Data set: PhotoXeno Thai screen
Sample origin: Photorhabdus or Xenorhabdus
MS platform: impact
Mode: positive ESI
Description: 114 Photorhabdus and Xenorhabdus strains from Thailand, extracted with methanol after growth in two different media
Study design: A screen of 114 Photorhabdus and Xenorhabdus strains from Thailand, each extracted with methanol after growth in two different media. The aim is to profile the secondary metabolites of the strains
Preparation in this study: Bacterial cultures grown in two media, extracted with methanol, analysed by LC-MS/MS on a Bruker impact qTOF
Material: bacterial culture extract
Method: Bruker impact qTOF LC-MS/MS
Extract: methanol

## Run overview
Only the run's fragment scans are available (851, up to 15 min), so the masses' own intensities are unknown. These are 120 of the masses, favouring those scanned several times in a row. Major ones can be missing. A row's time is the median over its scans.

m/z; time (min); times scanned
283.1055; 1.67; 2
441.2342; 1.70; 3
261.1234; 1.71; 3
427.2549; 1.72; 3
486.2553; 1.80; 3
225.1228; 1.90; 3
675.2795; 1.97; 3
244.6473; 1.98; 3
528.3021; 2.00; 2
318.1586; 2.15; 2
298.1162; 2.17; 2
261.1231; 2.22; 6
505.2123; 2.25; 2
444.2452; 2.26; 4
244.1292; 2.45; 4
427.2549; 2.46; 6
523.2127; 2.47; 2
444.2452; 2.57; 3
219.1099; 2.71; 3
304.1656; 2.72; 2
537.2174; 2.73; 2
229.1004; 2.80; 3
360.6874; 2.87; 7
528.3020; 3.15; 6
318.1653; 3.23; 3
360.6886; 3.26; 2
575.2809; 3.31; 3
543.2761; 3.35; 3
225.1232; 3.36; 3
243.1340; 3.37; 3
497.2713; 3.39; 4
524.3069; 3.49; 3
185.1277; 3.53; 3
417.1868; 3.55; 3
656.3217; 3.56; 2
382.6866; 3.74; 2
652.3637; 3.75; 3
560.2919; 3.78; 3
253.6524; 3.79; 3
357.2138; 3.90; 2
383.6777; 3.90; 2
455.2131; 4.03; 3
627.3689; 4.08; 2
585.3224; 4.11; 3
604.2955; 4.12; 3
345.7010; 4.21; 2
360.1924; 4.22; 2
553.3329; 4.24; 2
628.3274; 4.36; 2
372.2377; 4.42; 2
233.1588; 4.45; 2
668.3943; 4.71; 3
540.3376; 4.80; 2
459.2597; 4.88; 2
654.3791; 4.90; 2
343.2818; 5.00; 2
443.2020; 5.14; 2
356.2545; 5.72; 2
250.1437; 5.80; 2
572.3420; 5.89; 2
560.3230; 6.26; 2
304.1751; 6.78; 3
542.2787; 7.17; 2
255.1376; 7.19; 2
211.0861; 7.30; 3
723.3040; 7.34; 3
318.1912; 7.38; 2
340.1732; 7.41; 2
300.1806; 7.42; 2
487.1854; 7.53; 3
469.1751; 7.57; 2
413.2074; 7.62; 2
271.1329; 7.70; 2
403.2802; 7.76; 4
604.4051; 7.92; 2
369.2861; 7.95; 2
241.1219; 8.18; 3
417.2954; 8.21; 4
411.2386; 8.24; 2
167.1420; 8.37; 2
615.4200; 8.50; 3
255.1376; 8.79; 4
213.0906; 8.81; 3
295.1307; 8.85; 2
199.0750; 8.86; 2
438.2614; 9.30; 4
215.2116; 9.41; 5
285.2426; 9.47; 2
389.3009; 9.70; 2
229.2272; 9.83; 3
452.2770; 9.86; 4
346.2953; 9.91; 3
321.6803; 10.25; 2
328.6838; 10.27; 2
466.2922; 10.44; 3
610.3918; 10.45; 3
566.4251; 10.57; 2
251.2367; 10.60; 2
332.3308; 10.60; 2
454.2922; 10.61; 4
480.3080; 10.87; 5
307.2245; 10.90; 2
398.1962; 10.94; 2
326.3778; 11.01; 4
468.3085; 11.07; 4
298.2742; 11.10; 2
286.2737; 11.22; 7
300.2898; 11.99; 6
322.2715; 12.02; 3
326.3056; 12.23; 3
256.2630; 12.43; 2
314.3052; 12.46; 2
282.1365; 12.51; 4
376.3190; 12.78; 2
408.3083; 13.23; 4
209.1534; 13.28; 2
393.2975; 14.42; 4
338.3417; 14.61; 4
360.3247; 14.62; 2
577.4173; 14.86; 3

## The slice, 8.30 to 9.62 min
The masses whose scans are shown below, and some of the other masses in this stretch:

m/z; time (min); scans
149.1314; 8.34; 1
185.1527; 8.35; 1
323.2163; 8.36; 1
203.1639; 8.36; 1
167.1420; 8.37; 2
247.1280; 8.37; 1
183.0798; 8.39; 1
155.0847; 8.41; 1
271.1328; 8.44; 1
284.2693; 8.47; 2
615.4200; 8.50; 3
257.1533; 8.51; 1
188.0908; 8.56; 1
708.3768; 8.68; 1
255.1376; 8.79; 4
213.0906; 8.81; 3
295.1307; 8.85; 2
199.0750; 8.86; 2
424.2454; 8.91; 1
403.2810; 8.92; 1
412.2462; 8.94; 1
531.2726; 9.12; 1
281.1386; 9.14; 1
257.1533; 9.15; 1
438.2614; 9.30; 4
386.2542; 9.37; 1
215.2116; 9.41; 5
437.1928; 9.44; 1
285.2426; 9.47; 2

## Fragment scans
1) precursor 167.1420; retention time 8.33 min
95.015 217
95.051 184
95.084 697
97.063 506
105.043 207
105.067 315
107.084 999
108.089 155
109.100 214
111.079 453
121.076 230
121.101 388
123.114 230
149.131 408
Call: Ion formula C11H19O+; adduct and structure open.
Chance of each structure for C11H18O [M+H]+: Nopol, CC1(C)C2CC=C(CCO)C1C2, p=0.10; 3-but-3-enyl-2,3-dimethylcyclopentan-1-one, C=CCCC1(C)CCC(=O)C1C, p=0.05; 3-methyl-6-prop-1-en-2-ylcycloheptan-1-one, C=C(C)C1CCC(C)CC(=O)C1, p=0.05; 3,3,6-trimethyl-2,3a,4,5,6,6a-hexahydropentalen-1-one, CC1CCC2C1C(=O)CC2(C)C, p=0.04; 2,4-Undecadienal, CCCCCCC=CC=CC=O, p=0.03; other, p=0.73
Peak assignments: 95.084: C7H11+ loss of C4H8O; 97.063: C6H9O+ loss of C5H10; 105.067: C8H9+; 107.084: C8H11+ loss of C3H8O; 109.100: C8H13+ loss of C3H6O; 111.079: C7H11O+ loss of C4H8; 121.101: C9H13+ loss of C2H6O; 149.131: C11H17+ loss of H2O

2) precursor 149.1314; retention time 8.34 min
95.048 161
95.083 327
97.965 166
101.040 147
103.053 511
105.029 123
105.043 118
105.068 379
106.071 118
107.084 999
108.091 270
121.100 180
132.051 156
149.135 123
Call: Ion formula C11H17+; adduct and structure open. Much of the strong signal is not assigned to this ion.

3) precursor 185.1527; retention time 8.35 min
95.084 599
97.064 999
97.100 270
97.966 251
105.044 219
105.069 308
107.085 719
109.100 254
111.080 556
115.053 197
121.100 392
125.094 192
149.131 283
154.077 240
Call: Ion formula C11H21O2+; adduct and structure open. Likely class: Lactones.
Chance of each structure for C11H20O2 [M+H]+: CCCCCCC1(C)CCC(=O)O1, p=0.10; delta-Undecalactone, CCCCCCC1CCCC(=O)O1, p=0.08; other, p=0.82
Peak assignments: 95.084: C7H11+ loss of C4H10O2; 97.064: C6H9O+ loss of C5H12O; 97.100: C7H13+ loss of C4H8O2; 105.069: C8H9+; 107.085: C8H11+; 109.100: C8H13+ loss of C3H8O2; 111.080: C7H11O+ loss of C4H10O; 121.100: C9H13+; 125.094: C8H13O+ loss of C3H8O; 149.131: C11H17+ loss of 2 H2O

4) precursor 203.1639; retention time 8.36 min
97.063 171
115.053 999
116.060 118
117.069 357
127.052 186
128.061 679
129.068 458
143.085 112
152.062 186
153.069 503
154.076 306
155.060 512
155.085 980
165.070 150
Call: Best ion formula, uncertain: C11H23O3+. This ion alone may not settle the call. Much of the strong signal is not assigned to this ion.

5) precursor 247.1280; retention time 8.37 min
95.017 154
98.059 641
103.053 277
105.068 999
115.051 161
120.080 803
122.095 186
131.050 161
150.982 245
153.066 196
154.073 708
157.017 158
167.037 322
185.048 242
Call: Candidate ion formulas, none certain: C10H19N2O5+, score 0.25.

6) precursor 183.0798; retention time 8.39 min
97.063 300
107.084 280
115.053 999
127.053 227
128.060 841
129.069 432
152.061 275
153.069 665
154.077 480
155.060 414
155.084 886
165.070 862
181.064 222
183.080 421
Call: Ion formula C13H11O+; adduct and structure open.
Peak assignments: 115.053: C9H7+ loss of C4H4O; 127.053: C10H7+ loss of C3H4O; 129.069: C10H9+ loss of C3H2O; 153.069: C12H9+ loss of CH2O; 155.084: C12H11+ loss of CO; 165.070: C13H9+ loss of H2O; 183.080: precursor

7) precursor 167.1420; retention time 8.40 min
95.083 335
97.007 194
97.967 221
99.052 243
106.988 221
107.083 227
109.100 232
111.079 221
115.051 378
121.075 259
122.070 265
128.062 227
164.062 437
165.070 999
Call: Losses from the precursor: C4H8 to 111.079.

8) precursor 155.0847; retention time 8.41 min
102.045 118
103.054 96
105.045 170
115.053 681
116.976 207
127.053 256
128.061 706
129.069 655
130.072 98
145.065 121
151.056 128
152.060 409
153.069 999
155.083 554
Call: Ion formula C12H11+; adduct and structure open.
Peak assignments: 103.054: C8H7+ loss of C4H4; 115.053: C9H7+ loss of C3H4; 127.053: C10H7+ loss of C2H4; 129.069: C10H9+ loss of C2H2; 155.083: precursor

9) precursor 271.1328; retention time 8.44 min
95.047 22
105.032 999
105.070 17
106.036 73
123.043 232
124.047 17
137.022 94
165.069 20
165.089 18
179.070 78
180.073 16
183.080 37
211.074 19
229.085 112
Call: Best ion formula, uncertain: C17H19O3+.
Peak assignments: 105.032: C7H5O+ loss of C10H14O2; 123.043: C7H7O2+ loss of C10H12O; 137.022: C7H5O3+ loss of C10H14; 179.070: C10H11O3+ loss of C7H8; 229.085: C14H13O3+ loss of C3H6

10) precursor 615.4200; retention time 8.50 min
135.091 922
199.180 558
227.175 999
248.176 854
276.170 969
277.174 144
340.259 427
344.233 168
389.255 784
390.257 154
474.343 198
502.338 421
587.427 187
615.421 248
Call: Likely GameXPeptide F, CC(C)CC1NC(=O)C(Cc2ccc(N)cc2)NC(=O)C(CC(C)C)NC(=O)C(CC(C)C)NC(=O)C(CC(C)C)NC1=O or a close isomer (C33H54N6O5, [M+H]+). Likely class: Carboxylic acids and derivatives.
Peak assignments: 135.091: C8H11N2+; 199.180: C11H23N2O+; 248.176: C14H22N3O+; 344.233: C20H30N3O2+; 389.255: C21H33N4O3+; 587.427: C32H55N6O4+ loss of CO; 615.421: precursor

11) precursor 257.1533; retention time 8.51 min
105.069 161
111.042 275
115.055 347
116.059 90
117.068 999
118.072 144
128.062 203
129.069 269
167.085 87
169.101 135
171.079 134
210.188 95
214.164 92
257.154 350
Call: Candidate ion formulas, none certain: C17H21O2+, score 0.72. Under C17H21O2+: assigned ions: 171.079 C12H11O+, 169.101 C13H13+, 167.085 C13H11+, 129.069 C10H9+, 117.068 C9H9+, 115.055 C9H7+, 111.042 C6H7O2+, 105.069 C8H9+.

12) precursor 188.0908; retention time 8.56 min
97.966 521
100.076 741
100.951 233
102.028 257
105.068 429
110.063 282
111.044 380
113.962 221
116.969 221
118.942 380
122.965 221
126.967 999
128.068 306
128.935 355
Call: Best ion formula, uncertain: C8H14NO4+. Much of the strong signal is not assigned to this ion.

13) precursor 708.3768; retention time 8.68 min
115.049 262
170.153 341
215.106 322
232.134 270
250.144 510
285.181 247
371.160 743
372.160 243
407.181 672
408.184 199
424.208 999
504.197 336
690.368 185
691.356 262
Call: Losses from the precursor: H2O to 690.368.

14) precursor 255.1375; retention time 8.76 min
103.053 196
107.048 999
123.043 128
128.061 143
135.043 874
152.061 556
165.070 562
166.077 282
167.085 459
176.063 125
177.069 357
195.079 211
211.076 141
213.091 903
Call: Reads as calcium adduct ion (CaC14H24Na+).

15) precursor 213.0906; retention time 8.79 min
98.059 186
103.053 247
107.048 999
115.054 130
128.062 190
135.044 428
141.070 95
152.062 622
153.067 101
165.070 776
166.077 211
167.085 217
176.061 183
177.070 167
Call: Ion formula C14H13O2+; adduct and structure open.
Peak assignments: 103.053: C8H7+ loss of C6H6O2; 107.048: C7H7O+ loss of C7H6O; 115.054: C9H7+ loss of C5H6O2; 135.044: C8H7O2+ loss of C6H6; 141.070: C11H9+ loss of C3H4O2; 165.070: C13H9+ loss of CH4O2; 167.085: C13H11+ loss of CH2O2; 177.070: C14H9+ loss of 2 H2O

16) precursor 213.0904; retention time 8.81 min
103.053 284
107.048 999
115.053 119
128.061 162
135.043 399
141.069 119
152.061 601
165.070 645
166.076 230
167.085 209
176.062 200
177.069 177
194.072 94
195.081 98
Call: Ion formula C14H13O2+; adduct and structure open.
Peak assignments: 103.053: C8H7+ loss of C6H6O2; 107.048: C7H7O+ loss of C7H6O; 115.053: C9H7+ loss of C5H6O2; 135.043: C8H7O2+ loss of C6H6; 141.069: C11H9+ loss of C3H4O2; 165.070: C13H9+ loss of CH4O2; 167.085: C13H11+ loss of CH2O2; 177.069: C14H9+ loss of 2 H2O; 195.081: C14H11O+ loss of H2O

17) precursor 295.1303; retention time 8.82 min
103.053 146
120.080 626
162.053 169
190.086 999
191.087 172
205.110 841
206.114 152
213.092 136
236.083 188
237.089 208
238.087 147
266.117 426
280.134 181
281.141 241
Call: Ion C14H19N2O5+, likely [M+H]+ of C14H18N2O5; structure open. This scan alone may not settle the call.
Peak assignments: 103.053: C8H7+ loss of C6H12N2O5; 162.053: C9H8NO2+ loss of C5H11NO3; 190.086: C11H12NO2+ loss of C3H7NO3

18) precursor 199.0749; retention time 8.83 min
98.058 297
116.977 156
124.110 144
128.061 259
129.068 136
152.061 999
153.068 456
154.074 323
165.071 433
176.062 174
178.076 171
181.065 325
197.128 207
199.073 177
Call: Best ion formula, uncertain: C13H11O2+. This scan alone may not settle the call.
Peak assignments: 129.068: C10H9+ loss of C3H2O2; 153.068: C12H9+ loss of CH2O2; 181.065: C13H9O+ loss of H2O; 199.073: precursor

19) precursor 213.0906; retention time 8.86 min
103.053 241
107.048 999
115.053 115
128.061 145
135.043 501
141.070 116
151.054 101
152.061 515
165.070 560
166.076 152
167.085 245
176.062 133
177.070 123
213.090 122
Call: Ion formula C14H13O2+; adduct and structure open.
Peak assignments: 103.053: C8H7+ loss of C6H6O2; 107.048: C7H7O+ loss of C7H6O; 115.053: C9H7+ loss of C5H6O2; 135.043: C8H7O2+ loss of C6H6; 141.070: C11H9+ loss of C3H4O2; 151.054: C12H7+ loss of C2H6O2; 165.070: C13H9+ loss of CH4O2; 167.085: C13H11+ loss of CH2O2; 177.070: C14H9+ loss of 2 H2O; 213.090: precursor

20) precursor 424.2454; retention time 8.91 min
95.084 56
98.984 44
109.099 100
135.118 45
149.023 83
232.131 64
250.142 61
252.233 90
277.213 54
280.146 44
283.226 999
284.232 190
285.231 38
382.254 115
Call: [M+H]+ of LPE 14:1, C19H38NO7P (rule-based lipid annotation).
Peak assignments: 95.084: C7H11+; 98.984: H4O4P+; 109.099: C8H13+; 149.023: C8H5O3+; 232.131: C14H18NO2+; 252.233: C16H30NO+ loss of C3H9O6P; 277.213: C18H29O2+; 283.226: C17H31O3+ loss of C2H8NO4P

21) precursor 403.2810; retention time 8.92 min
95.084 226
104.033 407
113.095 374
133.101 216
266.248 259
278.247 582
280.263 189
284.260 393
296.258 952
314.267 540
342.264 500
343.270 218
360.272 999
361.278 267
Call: Best ion formula, uncertain: C20H39N2O6+. This scan alone may not settle the call.
Peak assignments: 95.084: C7H11+; 104.033: C3H6NO3+; 113.095: C7H13O+; 133.101: C10H13+; 266.248: C17H32NO+ loss of C3H7NO5; 278.247: C18H32NO+ loss of C2H7NO5; 280.263: C18H34NO+ loss of C2H5NO5; 296.258: C18H34NO2+ loss of C2H5NO4; 314.267: C18H36NO3+ loss of C2H3NO3; 342.264: C19H36NO4+ loss of CH3NO2; 360.272: C19H38NO5+ loss of HNCO

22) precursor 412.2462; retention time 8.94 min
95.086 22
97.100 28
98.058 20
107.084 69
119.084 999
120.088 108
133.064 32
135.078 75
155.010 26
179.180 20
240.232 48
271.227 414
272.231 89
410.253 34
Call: Ion formula C18H39NO7P+; adduct and structure open. Likely class: Glycerophospholipids.
Peak assignments: 107.084: C8H11+; 119.084: C9H11+; 135.078: C9H11O+; 240.232: C15H30NO+ loss of C3H9O6P; 271.227: C16H31O3+ loss of C2H8NO4P

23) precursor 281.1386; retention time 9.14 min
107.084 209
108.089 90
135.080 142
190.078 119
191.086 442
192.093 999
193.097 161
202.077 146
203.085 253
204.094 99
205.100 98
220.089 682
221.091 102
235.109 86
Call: Candidate ion formulas, none certain: C16H17N4O+, score 0.32. Losses from the precursor: C3H9NO2 to 190.078, C6H10O4 to 135.080.

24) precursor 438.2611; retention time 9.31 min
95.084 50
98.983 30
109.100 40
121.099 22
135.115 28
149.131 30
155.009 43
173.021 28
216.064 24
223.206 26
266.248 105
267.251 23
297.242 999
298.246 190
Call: Level 3: LPE 15:1 | C20H40NO7P | [M+H]+.
Peak assignments: 95.084: C7H11+; 155.009: C3H8O5P+; 266.248: C17H32NO+ loss of C3H9O6P; 297.242: C18H33O3+ loss of C2H8NO4P

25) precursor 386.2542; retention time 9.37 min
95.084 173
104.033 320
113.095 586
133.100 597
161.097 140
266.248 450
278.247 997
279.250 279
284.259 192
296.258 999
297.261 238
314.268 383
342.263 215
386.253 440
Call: Ion C20H36NO6+, likely [M+H]+ of C20H35NO6; structure open.
Peak assignments: 95.084: C7H11+; 104.033: C3H6NO3+; 113.095: C7H13O+; 133.100: C10H13+; 161.097: C11H13O+; 266.248: C17H32NO+ loss of C3H4O5; 278.247: C18H32NO+ loss of C2H4O5; 284.259: C17H34NO2+ loss of C3H2O4; 296.258: C18H34NO2+ loss of C2H2O4; 314.268: C18H36NO3+ loss of C2O3; 342.263: C19H36NO4+ loss of CO2; 386.253: precursor

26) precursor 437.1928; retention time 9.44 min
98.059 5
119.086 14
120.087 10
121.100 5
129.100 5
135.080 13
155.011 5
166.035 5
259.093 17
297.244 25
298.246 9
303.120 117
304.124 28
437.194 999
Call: Ion C24H30NaO6+, likely [M+Na]+ of C24H30O6; structure open.
Chance of each structure for C24H30O6 [M+Na]+: Dimethyldibenzylidene sorbitol, Cc1ccc(C2OC3COC(c4ccc(C)c(C)c4)OC3C(C(O)CO)O2)cc1C, p=0.22; CCc1ccc(C2OC3COC(c4ccc(CC)cc4)OC3C(C(O)CO)O2)cc1, p=0.05; Cc1ccc(C2OC3COC(c4ccc(C)cc4C)OC3C(C(O)CO)O2)c(C)c1, p=0.05; Cc1ccc(C2OCC(C3OC(c4ccc(C)c(C)c4)OC3C(O)CO)O2)cc1C, p=0.04; other, p=0.64
Peak assignments: 119.086: C9H11+; 135.080: C9H11O+; 437.194: precursor

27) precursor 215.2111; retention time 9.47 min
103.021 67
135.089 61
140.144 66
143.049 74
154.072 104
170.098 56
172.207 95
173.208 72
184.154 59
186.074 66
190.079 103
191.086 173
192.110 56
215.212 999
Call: No annotation.

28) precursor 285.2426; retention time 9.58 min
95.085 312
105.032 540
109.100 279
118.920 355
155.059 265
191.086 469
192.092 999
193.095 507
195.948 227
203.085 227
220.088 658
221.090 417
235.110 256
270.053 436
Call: Not annotated.

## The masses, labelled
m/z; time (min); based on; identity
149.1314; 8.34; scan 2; probably C11H17+ (the spectrum may be mixed)
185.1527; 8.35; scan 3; C11H21O2+
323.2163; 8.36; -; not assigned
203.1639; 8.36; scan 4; tentatively C11H23O3+ (the spectrum may be mixed)
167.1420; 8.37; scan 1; C11H19O+
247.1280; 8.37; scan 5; not assigned
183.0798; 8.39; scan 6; C13H11O+
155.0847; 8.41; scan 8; C12H11+
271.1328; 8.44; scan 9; tentatively C17H19O3+
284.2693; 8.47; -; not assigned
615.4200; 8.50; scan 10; likely GameXPeptide F or an isomer, C33H54N6O5 [M+H]+
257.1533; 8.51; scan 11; not assigned
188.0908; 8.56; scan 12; tentatively C8H14NO4+ (the spectrum may be mixed)
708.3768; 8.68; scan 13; not assigned
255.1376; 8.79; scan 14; probably a calcium adduct ion
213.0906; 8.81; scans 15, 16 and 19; C14H13O2+
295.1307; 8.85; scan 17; probably C14H18N2O5 [M+H]+
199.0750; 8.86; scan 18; tentatively C13H11O2+
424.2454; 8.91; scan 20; LPE 14:1, C19H38NO7P [M+H]+
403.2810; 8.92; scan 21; tentatively C20H39N2O6+
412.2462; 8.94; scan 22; C18H39NO7P+
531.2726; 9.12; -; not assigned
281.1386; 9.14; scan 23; not assigned
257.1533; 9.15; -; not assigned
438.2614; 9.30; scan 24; LPE 15:1, C20H40NO7P [M+H]+
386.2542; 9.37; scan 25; probably C20H35NO6 [M+H]+
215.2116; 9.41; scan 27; not assigned
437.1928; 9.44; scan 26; probably C24H30O6 [M+Na]+
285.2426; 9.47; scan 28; not assigned